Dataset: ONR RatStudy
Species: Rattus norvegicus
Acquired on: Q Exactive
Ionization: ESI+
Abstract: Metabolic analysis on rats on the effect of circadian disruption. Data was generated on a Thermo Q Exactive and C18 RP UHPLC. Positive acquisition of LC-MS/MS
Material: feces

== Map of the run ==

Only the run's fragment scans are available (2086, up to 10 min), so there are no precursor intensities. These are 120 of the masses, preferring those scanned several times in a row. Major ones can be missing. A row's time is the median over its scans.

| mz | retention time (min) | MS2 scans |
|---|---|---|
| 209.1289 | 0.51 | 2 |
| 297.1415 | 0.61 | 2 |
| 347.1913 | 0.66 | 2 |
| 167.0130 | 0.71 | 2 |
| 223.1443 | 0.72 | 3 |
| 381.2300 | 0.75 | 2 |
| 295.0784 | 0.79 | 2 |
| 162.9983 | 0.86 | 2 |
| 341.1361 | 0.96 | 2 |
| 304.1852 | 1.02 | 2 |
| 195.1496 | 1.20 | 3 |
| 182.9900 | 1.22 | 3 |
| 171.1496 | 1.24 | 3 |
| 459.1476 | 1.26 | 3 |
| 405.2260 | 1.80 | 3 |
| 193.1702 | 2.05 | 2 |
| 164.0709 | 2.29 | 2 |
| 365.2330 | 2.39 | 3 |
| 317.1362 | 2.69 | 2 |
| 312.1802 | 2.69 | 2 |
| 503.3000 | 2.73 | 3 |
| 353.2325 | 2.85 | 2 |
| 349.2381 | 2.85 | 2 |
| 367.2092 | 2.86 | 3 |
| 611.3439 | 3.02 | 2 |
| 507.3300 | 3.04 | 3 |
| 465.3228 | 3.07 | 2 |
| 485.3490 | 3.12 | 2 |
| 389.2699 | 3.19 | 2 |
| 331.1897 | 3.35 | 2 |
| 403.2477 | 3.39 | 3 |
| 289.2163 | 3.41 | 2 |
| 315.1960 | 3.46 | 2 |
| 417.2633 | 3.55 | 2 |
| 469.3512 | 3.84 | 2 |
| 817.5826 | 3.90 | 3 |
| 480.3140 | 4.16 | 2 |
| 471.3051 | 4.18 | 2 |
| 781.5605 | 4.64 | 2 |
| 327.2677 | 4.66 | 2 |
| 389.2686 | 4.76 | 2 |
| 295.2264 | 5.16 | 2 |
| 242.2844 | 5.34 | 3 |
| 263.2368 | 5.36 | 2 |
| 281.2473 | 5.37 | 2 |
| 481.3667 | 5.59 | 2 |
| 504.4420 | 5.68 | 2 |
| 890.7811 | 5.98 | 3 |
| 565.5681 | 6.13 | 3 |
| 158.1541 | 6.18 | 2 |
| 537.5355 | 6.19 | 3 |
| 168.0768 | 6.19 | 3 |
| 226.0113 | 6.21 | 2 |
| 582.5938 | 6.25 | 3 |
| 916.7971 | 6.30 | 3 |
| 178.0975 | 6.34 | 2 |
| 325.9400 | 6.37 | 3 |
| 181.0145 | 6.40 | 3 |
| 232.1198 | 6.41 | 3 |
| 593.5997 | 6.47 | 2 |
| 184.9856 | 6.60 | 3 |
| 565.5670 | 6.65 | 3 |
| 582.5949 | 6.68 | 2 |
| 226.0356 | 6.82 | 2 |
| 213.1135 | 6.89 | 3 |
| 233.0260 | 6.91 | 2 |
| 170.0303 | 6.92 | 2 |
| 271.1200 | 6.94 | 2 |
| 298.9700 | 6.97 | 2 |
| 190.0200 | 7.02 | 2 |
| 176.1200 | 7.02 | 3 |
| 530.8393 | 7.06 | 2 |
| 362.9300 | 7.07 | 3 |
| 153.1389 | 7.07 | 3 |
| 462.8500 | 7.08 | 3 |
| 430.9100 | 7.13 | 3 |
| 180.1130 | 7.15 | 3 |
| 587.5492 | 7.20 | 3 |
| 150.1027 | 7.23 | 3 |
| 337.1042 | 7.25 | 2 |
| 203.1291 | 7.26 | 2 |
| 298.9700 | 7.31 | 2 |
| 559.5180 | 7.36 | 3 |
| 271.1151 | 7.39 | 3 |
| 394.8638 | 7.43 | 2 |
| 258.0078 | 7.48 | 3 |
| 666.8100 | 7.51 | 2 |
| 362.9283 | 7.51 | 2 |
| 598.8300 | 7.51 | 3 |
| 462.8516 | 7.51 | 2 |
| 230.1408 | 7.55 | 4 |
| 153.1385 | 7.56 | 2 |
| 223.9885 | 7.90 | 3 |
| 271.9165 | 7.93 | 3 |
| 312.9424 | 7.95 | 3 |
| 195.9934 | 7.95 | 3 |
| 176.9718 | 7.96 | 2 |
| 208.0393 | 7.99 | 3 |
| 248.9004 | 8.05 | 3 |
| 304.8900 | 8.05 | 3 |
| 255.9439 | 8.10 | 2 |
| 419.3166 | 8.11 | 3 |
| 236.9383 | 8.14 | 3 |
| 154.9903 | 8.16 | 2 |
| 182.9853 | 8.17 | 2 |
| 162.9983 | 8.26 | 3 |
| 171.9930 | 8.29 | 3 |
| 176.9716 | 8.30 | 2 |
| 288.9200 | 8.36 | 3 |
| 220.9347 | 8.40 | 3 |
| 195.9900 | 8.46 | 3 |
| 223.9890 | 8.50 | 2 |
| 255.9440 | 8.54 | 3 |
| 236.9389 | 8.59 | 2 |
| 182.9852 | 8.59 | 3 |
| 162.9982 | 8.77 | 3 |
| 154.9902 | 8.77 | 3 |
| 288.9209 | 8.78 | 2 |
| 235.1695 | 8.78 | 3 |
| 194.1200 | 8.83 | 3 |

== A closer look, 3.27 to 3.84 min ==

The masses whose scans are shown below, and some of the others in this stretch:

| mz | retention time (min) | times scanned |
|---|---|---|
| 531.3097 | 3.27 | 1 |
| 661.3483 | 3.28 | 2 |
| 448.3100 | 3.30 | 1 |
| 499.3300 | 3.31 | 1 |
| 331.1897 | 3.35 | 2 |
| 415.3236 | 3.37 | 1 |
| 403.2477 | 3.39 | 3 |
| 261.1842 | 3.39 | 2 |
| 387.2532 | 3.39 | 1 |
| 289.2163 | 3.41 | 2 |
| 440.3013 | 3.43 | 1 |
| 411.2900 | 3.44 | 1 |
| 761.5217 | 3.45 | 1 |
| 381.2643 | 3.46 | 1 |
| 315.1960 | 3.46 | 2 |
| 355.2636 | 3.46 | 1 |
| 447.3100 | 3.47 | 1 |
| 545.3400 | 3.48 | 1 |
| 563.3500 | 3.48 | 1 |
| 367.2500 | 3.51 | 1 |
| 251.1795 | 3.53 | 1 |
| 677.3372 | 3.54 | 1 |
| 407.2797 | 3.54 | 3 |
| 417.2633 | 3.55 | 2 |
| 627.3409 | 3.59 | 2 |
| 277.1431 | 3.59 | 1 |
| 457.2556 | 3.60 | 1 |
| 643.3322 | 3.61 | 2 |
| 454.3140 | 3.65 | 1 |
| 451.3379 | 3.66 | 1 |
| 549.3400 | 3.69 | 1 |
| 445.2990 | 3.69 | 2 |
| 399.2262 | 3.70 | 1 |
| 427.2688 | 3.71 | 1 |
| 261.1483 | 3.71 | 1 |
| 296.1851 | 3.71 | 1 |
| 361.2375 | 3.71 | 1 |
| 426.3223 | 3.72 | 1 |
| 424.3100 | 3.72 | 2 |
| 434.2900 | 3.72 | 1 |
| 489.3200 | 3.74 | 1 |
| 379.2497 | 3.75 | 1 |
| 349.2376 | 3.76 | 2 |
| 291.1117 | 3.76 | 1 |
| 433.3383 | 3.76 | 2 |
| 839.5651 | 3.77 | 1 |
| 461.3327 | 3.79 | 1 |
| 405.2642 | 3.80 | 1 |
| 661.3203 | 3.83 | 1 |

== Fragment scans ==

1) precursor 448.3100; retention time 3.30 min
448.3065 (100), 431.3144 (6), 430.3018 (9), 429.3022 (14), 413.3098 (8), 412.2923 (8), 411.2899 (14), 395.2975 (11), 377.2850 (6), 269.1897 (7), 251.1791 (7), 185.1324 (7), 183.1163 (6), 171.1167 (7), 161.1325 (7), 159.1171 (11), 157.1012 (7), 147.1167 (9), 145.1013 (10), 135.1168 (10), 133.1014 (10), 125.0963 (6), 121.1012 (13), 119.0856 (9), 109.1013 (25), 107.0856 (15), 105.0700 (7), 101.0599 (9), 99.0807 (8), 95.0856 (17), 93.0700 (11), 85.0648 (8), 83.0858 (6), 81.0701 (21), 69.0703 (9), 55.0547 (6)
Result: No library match. No formula scored well. Low-mass fragments fit 171.1167 C13H15+, 161.1325 C12H17+, 159.1171 C12H15+, 157.1012 C12H13+, 147.1167 C11H15+, 145.1013 C11H13+, 135.1168 C10H15+, 133.1014 C10H13+, 121.1012 C9H13+, 119.0856 C9H11+, 109.1013 C8H13+, 107.0856 C8H11+, 105.0700 C8H9+, 95.0856 C7H11+, 93.0700 C7H9+, 83.0858 C6H11+, 81.0701 C6H9+, 69.0703 C5H9+, 55.0547 C4H7+.

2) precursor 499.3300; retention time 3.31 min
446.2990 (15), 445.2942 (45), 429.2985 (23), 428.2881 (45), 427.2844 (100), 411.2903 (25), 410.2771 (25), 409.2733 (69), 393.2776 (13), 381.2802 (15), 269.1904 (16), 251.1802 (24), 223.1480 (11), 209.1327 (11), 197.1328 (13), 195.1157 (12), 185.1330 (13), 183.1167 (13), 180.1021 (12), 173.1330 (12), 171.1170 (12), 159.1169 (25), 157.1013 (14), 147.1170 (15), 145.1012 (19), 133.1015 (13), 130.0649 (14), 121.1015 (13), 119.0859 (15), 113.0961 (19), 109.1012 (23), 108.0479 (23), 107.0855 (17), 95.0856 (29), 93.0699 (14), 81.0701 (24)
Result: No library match. No formula scored well. Low-mass fragments fit 173.1330 C13H17+, 171.1170 C13H15+, 159.1169 C12H15+, 157.1013 C12H13+, 147.1170 C11H15+, 145.1012 C11H13+, 133.1015 C10H13+, 130.0649 C9H8N+, 121.1015 C9H13+, 119.0859 C9H11+, 109.1012 C8H13+, 107.0855 C8H11+, 95.0856 C7H11+, 93.0699 C7H9+, 81.0701 C6H9+.

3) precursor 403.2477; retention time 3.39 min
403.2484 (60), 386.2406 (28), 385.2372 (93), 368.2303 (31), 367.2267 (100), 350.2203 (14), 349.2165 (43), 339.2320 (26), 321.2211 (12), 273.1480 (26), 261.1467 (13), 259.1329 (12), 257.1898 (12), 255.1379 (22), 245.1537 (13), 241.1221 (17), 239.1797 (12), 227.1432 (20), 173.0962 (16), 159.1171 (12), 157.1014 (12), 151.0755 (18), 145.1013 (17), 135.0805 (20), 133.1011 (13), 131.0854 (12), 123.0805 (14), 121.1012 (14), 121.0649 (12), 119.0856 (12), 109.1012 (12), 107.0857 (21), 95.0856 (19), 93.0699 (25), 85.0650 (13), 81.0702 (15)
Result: Ion formula C24H35O5+; adduct and structure open. Confidence 1.00. Likely class: Steroids and steroid derivatives.
Peaks:
- 403.2484 precursor
- 385.2372 C24H33O4+ (loss of H2O)
- 367.2267 C24H31O3+ (loss of 2 H2O)
- 349.2165 C24H29O2+ (loss of 3 H2O)
- 339.2320 C23H31O2+ (loss of CH2O2 + H2O)
- 321.2211 C23H29O+
- 273.1480 C17H21O3+
- 259.1329 C16H19O3+
- 257.1898 C18H25O+
- 255.1379 C17H19O2+
- 245.1537 C16H21O2+
- 241.1221 C16H17O2+
- 239.1797 C18H23+
- 227.1432 C16H19O+
- 173.0962 C12H13O+
- 159.1171 C12H15+
- 157.1014 C12H13+
- 151.0755 C9H11O2+
- 145.1013 C11H13+
- 135.0805 C9H11O+
- 133.1011 C10H13+
- 131.0854 C10H11+
- 123.0805 C8H11O+
- 121.1012 C9H13+
- 121.0649 C8H9O+
- 119.0856 C9H11+
- 109.1012 C8H13+
- 107.0857 C8H11+
- 95.0856 C7H11+
- 93.0699 C7H9+
- 85.0650 C5H9O+
- 81.0702 C6H9+

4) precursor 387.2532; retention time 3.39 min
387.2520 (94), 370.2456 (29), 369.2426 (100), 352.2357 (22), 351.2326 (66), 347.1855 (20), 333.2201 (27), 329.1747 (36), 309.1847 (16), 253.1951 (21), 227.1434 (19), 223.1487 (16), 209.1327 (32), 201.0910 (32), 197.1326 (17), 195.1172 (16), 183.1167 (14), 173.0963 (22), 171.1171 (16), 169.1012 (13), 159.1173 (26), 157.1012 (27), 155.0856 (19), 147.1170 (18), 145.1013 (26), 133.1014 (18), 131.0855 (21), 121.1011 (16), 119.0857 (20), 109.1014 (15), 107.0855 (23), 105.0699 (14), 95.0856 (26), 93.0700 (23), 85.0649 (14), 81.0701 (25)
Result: Ion formula C24H35O4+; adduct and structure open. Confidence 1.00. Likely class: Steroids and steroid derivatives.
Peaks:
- 387.2520 precursor
- 369.2426 C24H33O3+ (loss of H2O)
- 351.2326 C24H31O2+ (loss of 2 H2O)
- 333.2201 C24H29O+ (loss of 3 H2O)
- 329.1747 C20H25O4+ (loss of C4H10)
- 309.1847 C21H25O2+
- 253.1951 C19H25+
- 227.1434 C16H19O+
- 223.1487 C17H19+
- 209.1327 C16H17+
- 201.0910 C13H13O2+
- 197.1326 C15H17+
- 195.1172 C15H15+
- 183.1167 C14H15+
- 173.0963 C12H13O+
- 171.1171 C13H15+
- 169.1012 C13H13+
- 159.1173 C12H15+
- 157.1012 C12H13+
- 155.0856 C12H11+
- 147.1170 C11H15+
- 145.1013 C11H13+
- 133.1014 C10H13+
- 131.0855 C10H11+
- 121.1011 C9H13+
- 119.0857 C9H11+
- 109.1014 C8H13+
- 107.0855 C8H11+
- 105.0699 C8H9+
- 95.0856 C7H11+
- 93.0700 C7H9+
- 85.0649 C5H9O+
- 81.0701 C6H9+

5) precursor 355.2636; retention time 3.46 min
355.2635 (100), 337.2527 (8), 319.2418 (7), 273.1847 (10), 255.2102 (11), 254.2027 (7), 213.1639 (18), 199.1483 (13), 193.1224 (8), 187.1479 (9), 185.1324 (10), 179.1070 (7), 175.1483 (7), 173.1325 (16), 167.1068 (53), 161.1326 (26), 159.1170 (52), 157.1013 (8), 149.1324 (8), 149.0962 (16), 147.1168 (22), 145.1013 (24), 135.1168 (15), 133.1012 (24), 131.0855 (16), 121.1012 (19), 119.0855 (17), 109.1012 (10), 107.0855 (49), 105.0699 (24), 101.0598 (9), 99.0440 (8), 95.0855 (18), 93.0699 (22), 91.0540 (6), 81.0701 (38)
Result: Ion formula C24H35O2+; adduct and structure open. Confidence 1.00. Likely class: Steroids and steroid derivatives.
Peaks:
- 355.2635 precursor
- 337.2527 C24H33O+ (loss of H2O)
- 319.2418 C24H31+ (loss of 2 H2O)
- 273.1847 C18H25O2+ (loss of C6H10)
- 255.2102 C19H27+
- 254.2027 C19H26+•
- 213.1639 C16H21+
- 199.1483 C15H19+
- 193.1224 C12H17O2+
- 187.1479 C14H19+
- 185.1324 C14H17+
- 179.1070 C11H15O2+
- 175.1483 C13H19+
- 173.1325 C13H17+
- 167.1068 C10H15O2+
- 161.1326 C12H17+
- 159.1170 C12H15+
- 157.1013 C12H13+
- 149.1324 C11H17+
- 149.0962 C10H13O+
- 147.1168 C11H15+
- 145.1013 C11H13+
- 135.1168 C10H15+
- 133.1012 C10H13+
- 131.0855 C10H11+
- 121.1012 C9H13+
- 119.0855 C9H11+
- 109.1012 C8H13+
- 107.0855 C8H11+
- 105.0699 C8H9+
- 101.0598 C5H9O2+
- 99.0440 C5H7O2+
- 95.0855 C7H11+
- 93.0699 C7H9+
- 91.0540 C7H7+
- 81.0701 C6H9+

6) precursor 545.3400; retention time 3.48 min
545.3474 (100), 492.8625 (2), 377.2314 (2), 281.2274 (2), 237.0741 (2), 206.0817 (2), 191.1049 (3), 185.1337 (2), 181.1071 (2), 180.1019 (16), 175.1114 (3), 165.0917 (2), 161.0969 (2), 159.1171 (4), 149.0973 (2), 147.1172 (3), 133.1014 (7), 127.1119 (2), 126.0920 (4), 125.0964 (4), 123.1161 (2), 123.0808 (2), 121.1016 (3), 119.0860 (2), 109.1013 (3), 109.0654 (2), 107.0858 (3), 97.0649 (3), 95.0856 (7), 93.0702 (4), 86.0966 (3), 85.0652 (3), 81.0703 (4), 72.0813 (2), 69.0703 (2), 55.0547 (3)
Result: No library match. No formula scored well. Low-mass fragments fit 159.1171 C12H15+, 147.1172 C11H15+, 133.1014 C10H13+, 126.0920 C7H12NO+, 125.0964 C8H13O+, 123.1161 C9H15+, 123.0808 C8H11O+, 121.1016 C9H13+, 119.0860 C9H11+, 109.1013 C8H13+, 109.0654 C7H9O+, 107.0858 C8H11+, 95.0856 C7H11+, 93.0702 C7H9+, 86.0966 C5H12N+, 85.0652 C5H9O+, 81.0703 C6H9+, 72.0813 C4H10N+, 69.0703 C5H9+, 55.0547 C4H7+.

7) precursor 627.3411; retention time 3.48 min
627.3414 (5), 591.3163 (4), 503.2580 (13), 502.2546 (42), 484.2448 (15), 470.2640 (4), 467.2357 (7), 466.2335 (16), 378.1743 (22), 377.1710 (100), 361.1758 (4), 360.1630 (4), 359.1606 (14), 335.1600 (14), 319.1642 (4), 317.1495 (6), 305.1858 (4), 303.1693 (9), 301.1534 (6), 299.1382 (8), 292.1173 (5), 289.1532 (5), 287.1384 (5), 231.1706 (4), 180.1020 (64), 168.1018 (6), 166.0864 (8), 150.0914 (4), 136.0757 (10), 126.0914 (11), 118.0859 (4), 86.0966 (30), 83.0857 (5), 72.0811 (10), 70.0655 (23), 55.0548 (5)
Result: Likely formula C33H46N4O8 ([M+H]+, ion C33H47N4O8+). Confidence 0.95. Likely class: Tetrapyrroles and derivatives.
Peaks:
- 627.3414 precursor
- 502.2546 C26H36N3O7+
- 484.2448 C26H34N3O6+
- 466.2335 C26H32N3O5+
- 377.1710 C19H25N2O6+
- 359.1606 C19H23N2O5+
- 335.1600 C17H23N2O5+
- 317.1495 C17H21N2O4+
- 305.1858 C17H25N2O3+
- 303.1693 C17H23N2O3+
- 301.1534 C17H21N2O3+
- 299.1382 C17H19N2O3+
- 292.1173 C15H18NO5+
- 289.1532 C16H21N2O3+
- 287.1384 C16H19N2O3+
- 231.1706 C11H23N2O3+
- 180.1020 C10H14NO2+
- 168.1018 C9H14NO2+
- 166.0864 C9H12NO2+
- 150.0914 C9H12NO+
- 136.0757 C8H10NO+
- 126.0914 C7H12NO+
- 118.0859 C5H12NO2+
- 86.0966 C5H12N+
- 83.0857 C6H11+
- 72.0811 C4H10N+
- 70.0655 C4H8N+
- 55.0548 C4H7+

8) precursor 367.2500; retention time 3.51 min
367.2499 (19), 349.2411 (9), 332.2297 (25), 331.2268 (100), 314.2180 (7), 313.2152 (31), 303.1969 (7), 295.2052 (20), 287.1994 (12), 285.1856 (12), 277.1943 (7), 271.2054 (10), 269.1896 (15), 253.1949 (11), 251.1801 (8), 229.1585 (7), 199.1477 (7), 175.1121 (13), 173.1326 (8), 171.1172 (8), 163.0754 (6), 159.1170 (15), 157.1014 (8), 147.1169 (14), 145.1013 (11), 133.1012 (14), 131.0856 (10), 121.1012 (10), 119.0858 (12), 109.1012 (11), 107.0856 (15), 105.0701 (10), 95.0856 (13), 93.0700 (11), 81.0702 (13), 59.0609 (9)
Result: Likely formula C21H34O5 ([M+H]+, ion C21H35O5+). Confidence 0.97. Likely class: Steroids and steroid derivatives.
Peaks:
- 367.2499 precursor
- 331.2268 C21H31O3+ (loss of 2 H2O)
- 313.2152 C21H29O2+ (loss of 3 H2O)
- 303.1969 C19H27O3+
- 295.2052 C21H27O+
- 287.1994 C19H27O2+
- 285.1856 C19H25O2+
- 277.1943 C21H25+
- 271.2054 C19H27O+
- 269.1896 C19H25O+
- 253.1949 C19H25+
- 251.1801 C19H23+
- 199.1477 C15H19+
- 175.1121 C12H15O+
- 173.1326 C13H17+
- 171.1172 C13H15+
- 163.0754 C10H11O2+
- 159.1170 C12H15+
- 157.1014 C12H13+
- 147.1169 C11H15+
- 145.1013 C11H13+
- 133.1012 C10H13+
- 131.0856 C10H11+
- 121.1012 C9H13+
- 119.0858 C9H11+
- 109.1012 C8H13+
- 107.0856 C8H11+
- 105.0701 C8H9+
- 95.0856 C7H11+
- 93.0700 C7H9+
- 81.0702 C6H9+
Structure candidates for C21H34O5 [M+H]+, most likely first:
- 0.36 Cortolone, CC12CCC(O)CC1CCC1C2C(=O)CC2(C)C1CCC2(O)C(O)CO
- 0.03 CC12CC(=O)C3C(CCC4C(O)C(O)CCC43C)C1CCC2C(O)CO (in silico)
- 0.61 other

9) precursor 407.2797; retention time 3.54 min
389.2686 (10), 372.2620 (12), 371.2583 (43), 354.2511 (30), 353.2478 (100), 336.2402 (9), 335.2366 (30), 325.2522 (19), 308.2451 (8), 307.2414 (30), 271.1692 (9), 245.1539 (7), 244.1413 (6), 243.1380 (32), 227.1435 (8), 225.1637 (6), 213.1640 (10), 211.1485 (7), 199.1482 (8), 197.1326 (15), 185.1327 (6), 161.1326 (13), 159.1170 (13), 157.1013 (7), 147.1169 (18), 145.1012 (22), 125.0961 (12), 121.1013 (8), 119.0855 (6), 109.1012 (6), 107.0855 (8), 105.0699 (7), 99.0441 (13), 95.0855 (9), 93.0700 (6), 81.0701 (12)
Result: Formula C24H38O5, ion [M+H]+. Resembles 3-alpha-7-beta-12-keto (CC(CCC(=O)O)C1CCC2C3C(O)CC4CC(O)CCC4(C)C3CC(=O)C12C) but not peak for peak; possibly an isomer. (Lipids and lipid-like molecules > Steroids and steroid derivatives).
Peaks:
- 389.2686 C24H37O4+ (loss of H2O)
- 371.2583 C24H35O3+ (loss of 2 H2O)
- 353.2478 C24H33O2+ (loss of 3 H2O)
- 335.2366 C24H31O+
- 325.2522 C23H33O+
- 307.2414 C23H31+
- 245.1539 C16H21O2+
- 213.1640 C16H21+
- 211.1485 C16H19+
- 199.1482 C15H19+
- 197.1326 C15H17+
- 185.1327 C14H17+
- 161.1326 C12H17+
- 159.1170 C12H15+
- 157.1013 C12H13+
- 147.1169 C11H15+
- 145.1012 C11H13+
- 121.1013 C9H13+
- 119.0855 C9H11+
- 109.1012 C8H13+
- 107.0855 C8H11+
- 105.0699 C8H9+
- 95.0855 C7H11+
- 93.0700 C7H9+
- 81.0701 C6H9+

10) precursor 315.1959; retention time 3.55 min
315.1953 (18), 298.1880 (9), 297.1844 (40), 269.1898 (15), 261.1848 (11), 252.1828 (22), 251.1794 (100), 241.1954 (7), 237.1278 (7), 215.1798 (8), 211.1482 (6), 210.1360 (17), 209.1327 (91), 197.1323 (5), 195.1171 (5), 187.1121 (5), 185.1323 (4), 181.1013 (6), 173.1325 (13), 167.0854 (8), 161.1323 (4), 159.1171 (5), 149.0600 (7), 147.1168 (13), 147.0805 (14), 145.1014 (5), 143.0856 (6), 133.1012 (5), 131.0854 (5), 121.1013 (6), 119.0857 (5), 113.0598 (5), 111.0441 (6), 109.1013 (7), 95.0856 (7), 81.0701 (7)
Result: Ion formula C20H27O3+; adduct and structure open. Confidence 1.00.
Peaks:
- 315.1953 precursor
- 297.1844 C20H25O2+ (loss of H2O)
- 269.1898 C19H25O+ (loss of CH2O2)
- 261.1848 C17H25O2+ (loss of C3H2O)
- 251.1794 C19H23+ (loss of CH2O2 + H2O)
- 241.1954 C18H25+ (loss of C2H2O3)
- 237.1278 C17H17O+
- 215.1798 C16H23+
- 211.1482 C16H19+
- 209.1327 C16H17+
- 197.1323 C15H17+
- 195.1171 C15H15+
- 187.1121 C13H15O+
- 185.1323 C14H17+
- 181.1013 C14H13+
- 173.1325 C13H17+
- 167.0854 C13H11+
- 161.1323 C12H17+
- 159.1171 C12H15+
- 149.0600 C9H9O2+
- 147.1168 C11H15+
- 147.0805 C10H11O+
- 145.1014 C11H13+
- 143.0856 C11H11+
- 133.1012 C10H13+
- 131.0854 C10H11+
- 121.1013 C9H13+
- 119.0857 C9H11+
- 113.0598 C6H9O2+
- 111.0441 C6H7O2+
- 109.1013 C8H13+
- 95.0856 C7H11+
- 81.0701 C6H9+

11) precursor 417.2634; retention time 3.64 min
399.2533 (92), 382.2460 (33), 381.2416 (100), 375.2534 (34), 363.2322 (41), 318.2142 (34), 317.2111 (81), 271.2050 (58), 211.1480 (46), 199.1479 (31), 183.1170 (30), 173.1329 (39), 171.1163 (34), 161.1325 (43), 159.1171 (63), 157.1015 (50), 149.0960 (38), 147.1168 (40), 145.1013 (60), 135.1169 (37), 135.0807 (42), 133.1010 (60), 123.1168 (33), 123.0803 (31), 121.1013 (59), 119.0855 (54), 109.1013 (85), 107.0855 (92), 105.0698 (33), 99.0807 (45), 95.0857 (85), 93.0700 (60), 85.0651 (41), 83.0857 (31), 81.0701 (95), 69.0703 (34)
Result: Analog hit: Gitoxigenin | CC12CCC(O)CC1CCC1C2CCC2(C)C(C3=CC(=O)OC3)C(O)CC12O | [M+H-H2O]+ | delta +44.0262 | +C2H4O. (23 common, 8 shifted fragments) That gives C25H37O5+. The link is tentative.
Peaks:
- 399.2533 C25H35O4+ (loss of H2O)
- 381.2416 C25H33O3+ (loss of 2 H2O)
- 363.2322 C25H31O2+ (loss of 3 H2O)
- 211.1480 C16H19+
- 199.1479 C15H19+
- 183.1170 C14H15+
- 173.1329 C13H17+
- 171.1163 C13H15+
- 161.1325 C12H17+
- 159.1171 C12H15+
- 157.1015 C12H13+
- 149.0960 C10H13O+
- 147.1168 C11H15+
- 145.1013 C11H13+
- 135.1169 C10H15+
- 135.0807 C9H11O+
- 133.1010 C10H13+
- 123.0803 C8H11O+
- 121.1013 C9H13+
- 119.0855 C9H11+
- 109.1013 C8H13+
- 107.0855 C8H11+
- 105.0698 C8H9+
- 95.0857 C7H11+
- 93.0700 C7H9+
- 81.0701 C6H9+

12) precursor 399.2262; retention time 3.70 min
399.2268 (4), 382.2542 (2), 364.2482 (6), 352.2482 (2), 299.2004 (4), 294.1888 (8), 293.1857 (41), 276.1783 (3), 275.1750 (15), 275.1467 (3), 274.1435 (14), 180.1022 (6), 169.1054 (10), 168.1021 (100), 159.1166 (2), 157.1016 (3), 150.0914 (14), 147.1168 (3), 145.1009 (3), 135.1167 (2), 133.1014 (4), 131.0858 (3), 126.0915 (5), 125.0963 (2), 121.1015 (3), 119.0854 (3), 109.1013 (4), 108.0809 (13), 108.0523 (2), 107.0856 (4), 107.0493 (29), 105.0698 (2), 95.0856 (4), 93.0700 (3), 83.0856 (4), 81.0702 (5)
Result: Likely formula C23H30N2O4 ([M+H]+, ion C23H31N2O4+). Confidence 0.83.
Peaks:
- 399.2268 precursor
- 293.1857 C16H25N2O3+
- 275.1750 C16H23N2O2+
- 274.1435 C16H20NO3+
- 180.1022 C10H14NO2+
- 168.1021 C9H14NO2+
- 150.0914 C9H12NO+
- 126.0915 C7H12NO+
- 109.1013 C8H13+
- 108.0809 C7H10N+
- 107.0493 C7H7O+
- 81.0702 C6H9+

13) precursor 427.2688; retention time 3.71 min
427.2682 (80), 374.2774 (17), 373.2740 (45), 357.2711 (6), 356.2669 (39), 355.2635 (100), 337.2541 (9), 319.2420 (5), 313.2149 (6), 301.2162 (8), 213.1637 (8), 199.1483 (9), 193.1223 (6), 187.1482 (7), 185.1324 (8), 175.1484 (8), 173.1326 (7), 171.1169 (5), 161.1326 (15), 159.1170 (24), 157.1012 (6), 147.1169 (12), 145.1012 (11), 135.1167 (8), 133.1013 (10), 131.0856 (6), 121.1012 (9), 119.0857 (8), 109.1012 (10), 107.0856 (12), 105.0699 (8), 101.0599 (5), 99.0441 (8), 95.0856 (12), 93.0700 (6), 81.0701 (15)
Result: Tentative composition C21H40NaO7+. This ion alone may not settle the call.

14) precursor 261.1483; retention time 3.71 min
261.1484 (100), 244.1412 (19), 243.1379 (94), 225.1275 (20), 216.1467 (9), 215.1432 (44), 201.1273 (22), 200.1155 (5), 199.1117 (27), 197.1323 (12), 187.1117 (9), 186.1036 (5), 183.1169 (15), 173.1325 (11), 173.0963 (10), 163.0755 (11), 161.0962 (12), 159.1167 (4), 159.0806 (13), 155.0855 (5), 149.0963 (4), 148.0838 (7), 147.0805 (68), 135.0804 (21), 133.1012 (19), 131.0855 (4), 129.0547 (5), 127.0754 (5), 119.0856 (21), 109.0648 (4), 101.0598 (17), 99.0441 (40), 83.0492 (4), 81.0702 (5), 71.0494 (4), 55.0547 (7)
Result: Ion formula C16H21O3+; adduct and structure open. Confidence 1.00.
Peaks:
- 261.1484 precursor
- 243.1379 C16H19O2+ (loss of H2O)
- 225.1275 C16H17O+ (loss of 2 H2O)
- 215.1432 C15H19O+ (loss of CH2O2)
- 201.1273 C14H17O+ (loss of C2H4O2)
- 199.1117 C14H15O+ (loss of C2H6O2)
- 197.1323 C15H17+ (loss of CH2O2 + H2O)
- 187.1117 C13H15O+ (loss of C3H6O2)
- 183.1169 C14H15+ (loss of C2H6O3)
- 173.1325 C13H17+ (loss of C3H4O3)
- 173.0963 C12H13O+ (loss of C4H8O2)
- 163.0755 C10H11O2+ (loss of C6H10O)
- 161.0962 C11H13O+
- 159.1167 C12H15+
- 159.0806 C11H11O+
- 155.0855 C12H11+
- 149.0963 C10H13O+
- 147.0805 C10H11O+
- 135.0804 C9H11O+
- 133.1012 C10H13+
- 131.0855 C10H11+
- 129.0547 C6H9O3+
- 127.0754 C7H11O2+
- 119.0856 C9H11+
- 109.0648 C7H9O+
- 101.0598 C5H9O2+
- 99.0441 C5H7O2+
- 83.0492 C5H7O+
- 81.0702 C6H9+
- 71.0494 C4H7O+
- 55.0547 C4H7+

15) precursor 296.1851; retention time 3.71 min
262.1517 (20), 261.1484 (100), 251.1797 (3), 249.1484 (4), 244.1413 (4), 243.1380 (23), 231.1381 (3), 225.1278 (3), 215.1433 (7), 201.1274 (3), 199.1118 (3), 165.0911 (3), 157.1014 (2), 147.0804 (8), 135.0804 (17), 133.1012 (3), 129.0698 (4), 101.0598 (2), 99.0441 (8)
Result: Tentative composition C16H26NO4+. Confidence 0.52.
Peaks:
- 261.1484 C16H21O3+ (loss of H2O + NH3)
- 243.1380 C16H19O2+ (loss of 2 H2O + NH3)
- 215.1433 C15H19O+
- 147.0804 C10H11O+
- 135.0804 C9H11O+
- 99.0441 C5H7O2+

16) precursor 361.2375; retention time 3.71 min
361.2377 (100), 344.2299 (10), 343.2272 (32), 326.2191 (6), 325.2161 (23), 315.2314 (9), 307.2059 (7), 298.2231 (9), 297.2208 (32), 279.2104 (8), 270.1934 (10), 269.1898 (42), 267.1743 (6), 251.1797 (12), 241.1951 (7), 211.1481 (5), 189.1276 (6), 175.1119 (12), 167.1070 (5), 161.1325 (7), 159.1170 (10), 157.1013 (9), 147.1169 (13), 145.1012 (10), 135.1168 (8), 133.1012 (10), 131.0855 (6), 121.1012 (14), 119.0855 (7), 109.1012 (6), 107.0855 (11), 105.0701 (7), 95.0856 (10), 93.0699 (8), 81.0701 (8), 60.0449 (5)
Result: Likely formula C22H32O4 ([M+H]+, ion C22H33O4+). Confidence 0.84. Likely class: Steroids and steroid derivatives.
Peaks:
- 361.2377 precursor
- 343.2272 C22H31O3+ (loss of H2O)
- 325.2161 C22H29O2+ (loss of 2 H2O)
- 315.2314 C21H31O2+ (loss of CH2O2)
- 307.2059 C22H27O+ (loss of 3 H2O)
- 297.2208 C21H29O+ (loss of CH2O2 + H2O)
- 279.2104 C21H27+
- 269.1898 C19H25O+ (loss of C3H8O3)
- 267.1743 C19H23O+
- 251.1797 C19H23+
- 241.1951 C18H25+
- 211.1481 C16H19+
- 189.1276 C13H17O+
- 175.1119 C12H15O+
- 167.1070 C10H15O2+
- 161.1325 C12H17+
- 159.1170 C12H15+
- 157.1013 C12H13+
- 147.1169 C11H15+
- 145.1012 C11H13+
- 135.1168 C10H15+
- 133.1012 C10H13+
- 131.0855 C10H11+
- 121.1012 C9H13+
- 119.0855 C9H11+
- 109.1012 C8H13+
- 107.0855 C8H11+
- 105.0701 C8H9+
- 95.0856 C7H11+
- 93.0699 C7H9+
- 81.0701 C6H9+
Structure candidates for C22H32O4 [M+H]+, most likely first:
- 0.09 CC(C(=O)O)C1CCC2C3CCC4CC5CCC4(C)C3(O5)C(=O)CC12C
- 0.04 CC(C(=O)O)C1CCC2C3CCC4CC(=O)CCC4(C)C3C(=O)CC12C
- 0.03 CC(C(=O)O)C1CCC2C3CC(=O)C4CC(=O)CCC4(C)C3CCC12C (in silico)
- 0.84 other

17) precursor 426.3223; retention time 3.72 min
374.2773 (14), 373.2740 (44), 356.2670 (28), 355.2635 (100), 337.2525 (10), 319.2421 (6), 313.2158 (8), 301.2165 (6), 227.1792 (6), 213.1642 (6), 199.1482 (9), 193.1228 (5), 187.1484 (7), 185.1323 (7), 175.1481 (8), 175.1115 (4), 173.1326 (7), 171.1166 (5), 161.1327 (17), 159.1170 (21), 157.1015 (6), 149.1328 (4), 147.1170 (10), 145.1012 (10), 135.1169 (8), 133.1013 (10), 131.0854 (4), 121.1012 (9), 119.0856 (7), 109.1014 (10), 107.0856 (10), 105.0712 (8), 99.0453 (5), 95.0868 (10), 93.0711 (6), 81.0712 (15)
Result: Likely Muricholic acid, CC(CCC(=O)O)C1CCC2C3C(O)C(O)C4CC(O)CCC4(C)C3CCC12C (C24H40O5, [M+NH4]+). Confidence 0.72. Likely class: Steroids and steroid derivatives.
Peaks:
- 373.2740 C24H37O3+ (loss of 2 H2O + NH3)
- 355.2635 C24H35O2+
- 337.2525 C24H33O+
- 313.2158 C21H29O2+
- 227.1792 C17H23+
- 213.1642 C16H21+
- 199.1482 C15H19+
- 193.1228 C12H17O2+
- 187.1484 C14H19+
- 185.1323 C14H17+
- 175.1481 C13H19+
- 175.1115 C12H15O+
- 173.1326 C13H17+
- 171.1166 C13H15+
- 161.1327 C12H17+
- 159.1170 C12H15+
- 157.1015 C12H13+
- 149.1328 C11H17+
- 147.1170 C11H15+
- 145.1012 C11H13+
- 135.1169 C10H15+
- 133.1013 C10H13+
- 131.0854 C10H11+
- 121.1012 C9H13+
- 119.0856 C9H11+
- 109.1014 C8H13+
- 107.0856 C8H11+
Structure candidates for C24H40O5 [M+NH4]+, most likely first:
- 0.72 Muricholic acid, CC(CCC(=O)O)C1CCC2C3C(O)C(O)C4CC(O)CCC4(C)C3CCC12C
- 0.05 CC(CCC(=O)O)C1CCC2C3C(O)CC4CC(O)CCC4(C)C3C(O)CC12C
- 0.23 other

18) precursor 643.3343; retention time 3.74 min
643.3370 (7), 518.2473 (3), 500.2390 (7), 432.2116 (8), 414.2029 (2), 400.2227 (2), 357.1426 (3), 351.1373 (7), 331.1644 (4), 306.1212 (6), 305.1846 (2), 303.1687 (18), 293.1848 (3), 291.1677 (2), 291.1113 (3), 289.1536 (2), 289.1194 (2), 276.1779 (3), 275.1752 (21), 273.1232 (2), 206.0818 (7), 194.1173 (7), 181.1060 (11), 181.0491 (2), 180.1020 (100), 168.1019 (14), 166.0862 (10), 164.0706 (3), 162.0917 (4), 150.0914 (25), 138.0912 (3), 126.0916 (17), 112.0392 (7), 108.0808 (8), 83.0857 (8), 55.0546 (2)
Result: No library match. No formula scored well. Low-mass fragments fit 112.0392 C5H6NO2+, 108.0808 C7H10N+, 83.0857 C6H11+.

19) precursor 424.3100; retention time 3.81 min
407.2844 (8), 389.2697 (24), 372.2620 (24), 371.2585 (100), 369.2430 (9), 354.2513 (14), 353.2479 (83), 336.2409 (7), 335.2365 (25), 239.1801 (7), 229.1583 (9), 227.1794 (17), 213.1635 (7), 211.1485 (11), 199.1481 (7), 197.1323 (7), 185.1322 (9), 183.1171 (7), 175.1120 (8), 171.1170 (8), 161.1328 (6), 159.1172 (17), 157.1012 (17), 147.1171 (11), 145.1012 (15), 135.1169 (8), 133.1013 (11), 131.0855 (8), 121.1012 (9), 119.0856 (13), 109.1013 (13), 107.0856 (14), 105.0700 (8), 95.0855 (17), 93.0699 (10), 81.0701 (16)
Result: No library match. No formula scored well. Low-mass fragments fit 171.1170 C13H15+, 161.1328 C12H17+, 159.1172 C12H15+, 157.1012 C12H13+, 147.1171 C11H15+, 145.1012 C11H13+, 135.1169 C10H15+, 133.1013 C10H13+, 131.0855 C10H11+, 121.1012 C9H13+, 119.0856 C9H11+, 109.1013 C8H13+, 107.0856 C8H11+, 105.0700 C8H9+, 95.0855 C7H11+, 93.0699 C7H9+, 81.0701 C6H9+.

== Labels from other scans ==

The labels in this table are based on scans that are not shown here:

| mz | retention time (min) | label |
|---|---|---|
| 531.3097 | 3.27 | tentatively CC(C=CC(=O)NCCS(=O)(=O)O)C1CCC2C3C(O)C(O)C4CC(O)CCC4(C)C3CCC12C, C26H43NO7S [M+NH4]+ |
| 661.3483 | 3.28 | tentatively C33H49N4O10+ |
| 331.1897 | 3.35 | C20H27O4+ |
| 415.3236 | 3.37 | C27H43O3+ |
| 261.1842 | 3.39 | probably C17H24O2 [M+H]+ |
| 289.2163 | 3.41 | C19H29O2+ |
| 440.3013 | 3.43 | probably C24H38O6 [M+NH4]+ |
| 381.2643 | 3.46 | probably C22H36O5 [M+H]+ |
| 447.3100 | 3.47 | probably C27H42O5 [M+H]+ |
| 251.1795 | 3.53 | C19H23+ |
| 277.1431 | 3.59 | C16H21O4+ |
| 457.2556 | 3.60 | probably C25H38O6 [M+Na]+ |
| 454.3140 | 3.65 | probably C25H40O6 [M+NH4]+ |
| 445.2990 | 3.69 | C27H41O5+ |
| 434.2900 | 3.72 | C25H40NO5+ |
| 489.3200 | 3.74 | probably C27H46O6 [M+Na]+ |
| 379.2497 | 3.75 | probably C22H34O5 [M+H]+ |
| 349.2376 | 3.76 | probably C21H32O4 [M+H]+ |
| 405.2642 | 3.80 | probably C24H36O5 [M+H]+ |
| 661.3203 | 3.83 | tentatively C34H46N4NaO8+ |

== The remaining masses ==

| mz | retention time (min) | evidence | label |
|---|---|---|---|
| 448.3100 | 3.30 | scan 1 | unknown |
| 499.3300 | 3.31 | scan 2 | unknown |
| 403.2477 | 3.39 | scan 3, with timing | C24H35O5+, though it may just be [M+Na]+ of the molecule that gives 381.2643 (C22H36O5) |
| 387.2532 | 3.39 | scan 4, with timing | probably [M+H-2H2O]+ of the molecule that gives 440.3013 (C24H38O6) |
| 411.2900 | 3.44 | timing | probably [M+H-2H2O]+ of the molecule that gives 447.3100 (C27H42O5) |
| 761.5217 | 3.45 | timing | probably [2M+H]+ of the molecule that gives 381.2643 (C22H36O5) |
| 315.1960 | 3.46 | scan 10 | C20H27O3+ |
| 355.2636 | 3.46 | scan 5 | C24H35O2+ |
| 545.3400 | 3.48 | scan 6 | unknown |
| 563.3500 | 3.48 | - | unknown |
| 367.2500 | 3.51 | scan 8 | probably C21H34O5 [M+H]+ |
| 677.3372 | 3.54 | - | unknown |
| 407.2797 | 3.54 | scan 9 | tentatively 3-alpha-7-beta-12-keto or an isomer, C24H38O5 [M+H]+ |
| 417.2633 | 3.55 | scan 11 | C25H37O5+ |
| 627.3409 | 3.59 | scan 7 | probably C33H46N4O8 [M+H]+ |
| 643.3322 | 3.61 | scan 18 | unknown |
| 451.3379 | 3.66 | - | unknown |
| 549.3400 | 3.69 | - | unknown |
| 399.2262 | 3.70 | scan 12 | probably C23H30N2O4 [M+H]+ |
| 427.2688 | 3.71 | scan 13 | tentatively C21H40NaO7+ |
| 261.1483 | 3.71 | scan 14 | C16H21O3+ |
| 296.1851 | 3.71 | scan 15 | tentatively C16H26NO4+ |
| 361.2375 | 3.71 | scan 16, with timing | probably [M+H-H2O]+ of the molecule that gives 379.2497 (C22H34O5) |
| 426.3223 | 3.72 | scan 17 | likely Muricholic acid, C24H40O5 [M+NH4]+ |
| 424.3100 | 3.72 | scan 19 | unknown |
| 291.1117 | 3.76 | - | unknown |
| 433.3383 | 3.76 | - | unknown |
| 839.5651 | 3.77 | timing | probably [2M+Na]+ of the molecule that gives 426.3223 (likely Muricholic acid) |
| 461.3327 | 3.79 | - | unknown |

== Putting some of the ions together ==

- At 3.43 min, 2 masses probably come from one molecule, C24H38O6: 440.3013 [M+NH4]+ and 387.2532 [M+H-2H2O]+.
- At 3.46 min, 2 masses probably come from one molecule, C22H36O5: 381.2643 [M+H]+ and 761.5217 [2M+H]+.
- At 3.47 min, 2 masses probably come from one molecule, C27H42O5: 447.3100 [M+H]+ and 411.2900 [M+H-2H2O]+.
- At 3.72 min, 2 masses probably come from one molecule, likely Muricholic acid (C24H40O5): 426.3223 [M+NH4]+ and 839.5651 [2M+Na]+.
- At 3.75 min, 2 masses probably come from one molecule, C22H34O5: 379.2497 [M+H]+ and 361.2375 [M+H-H2O]+.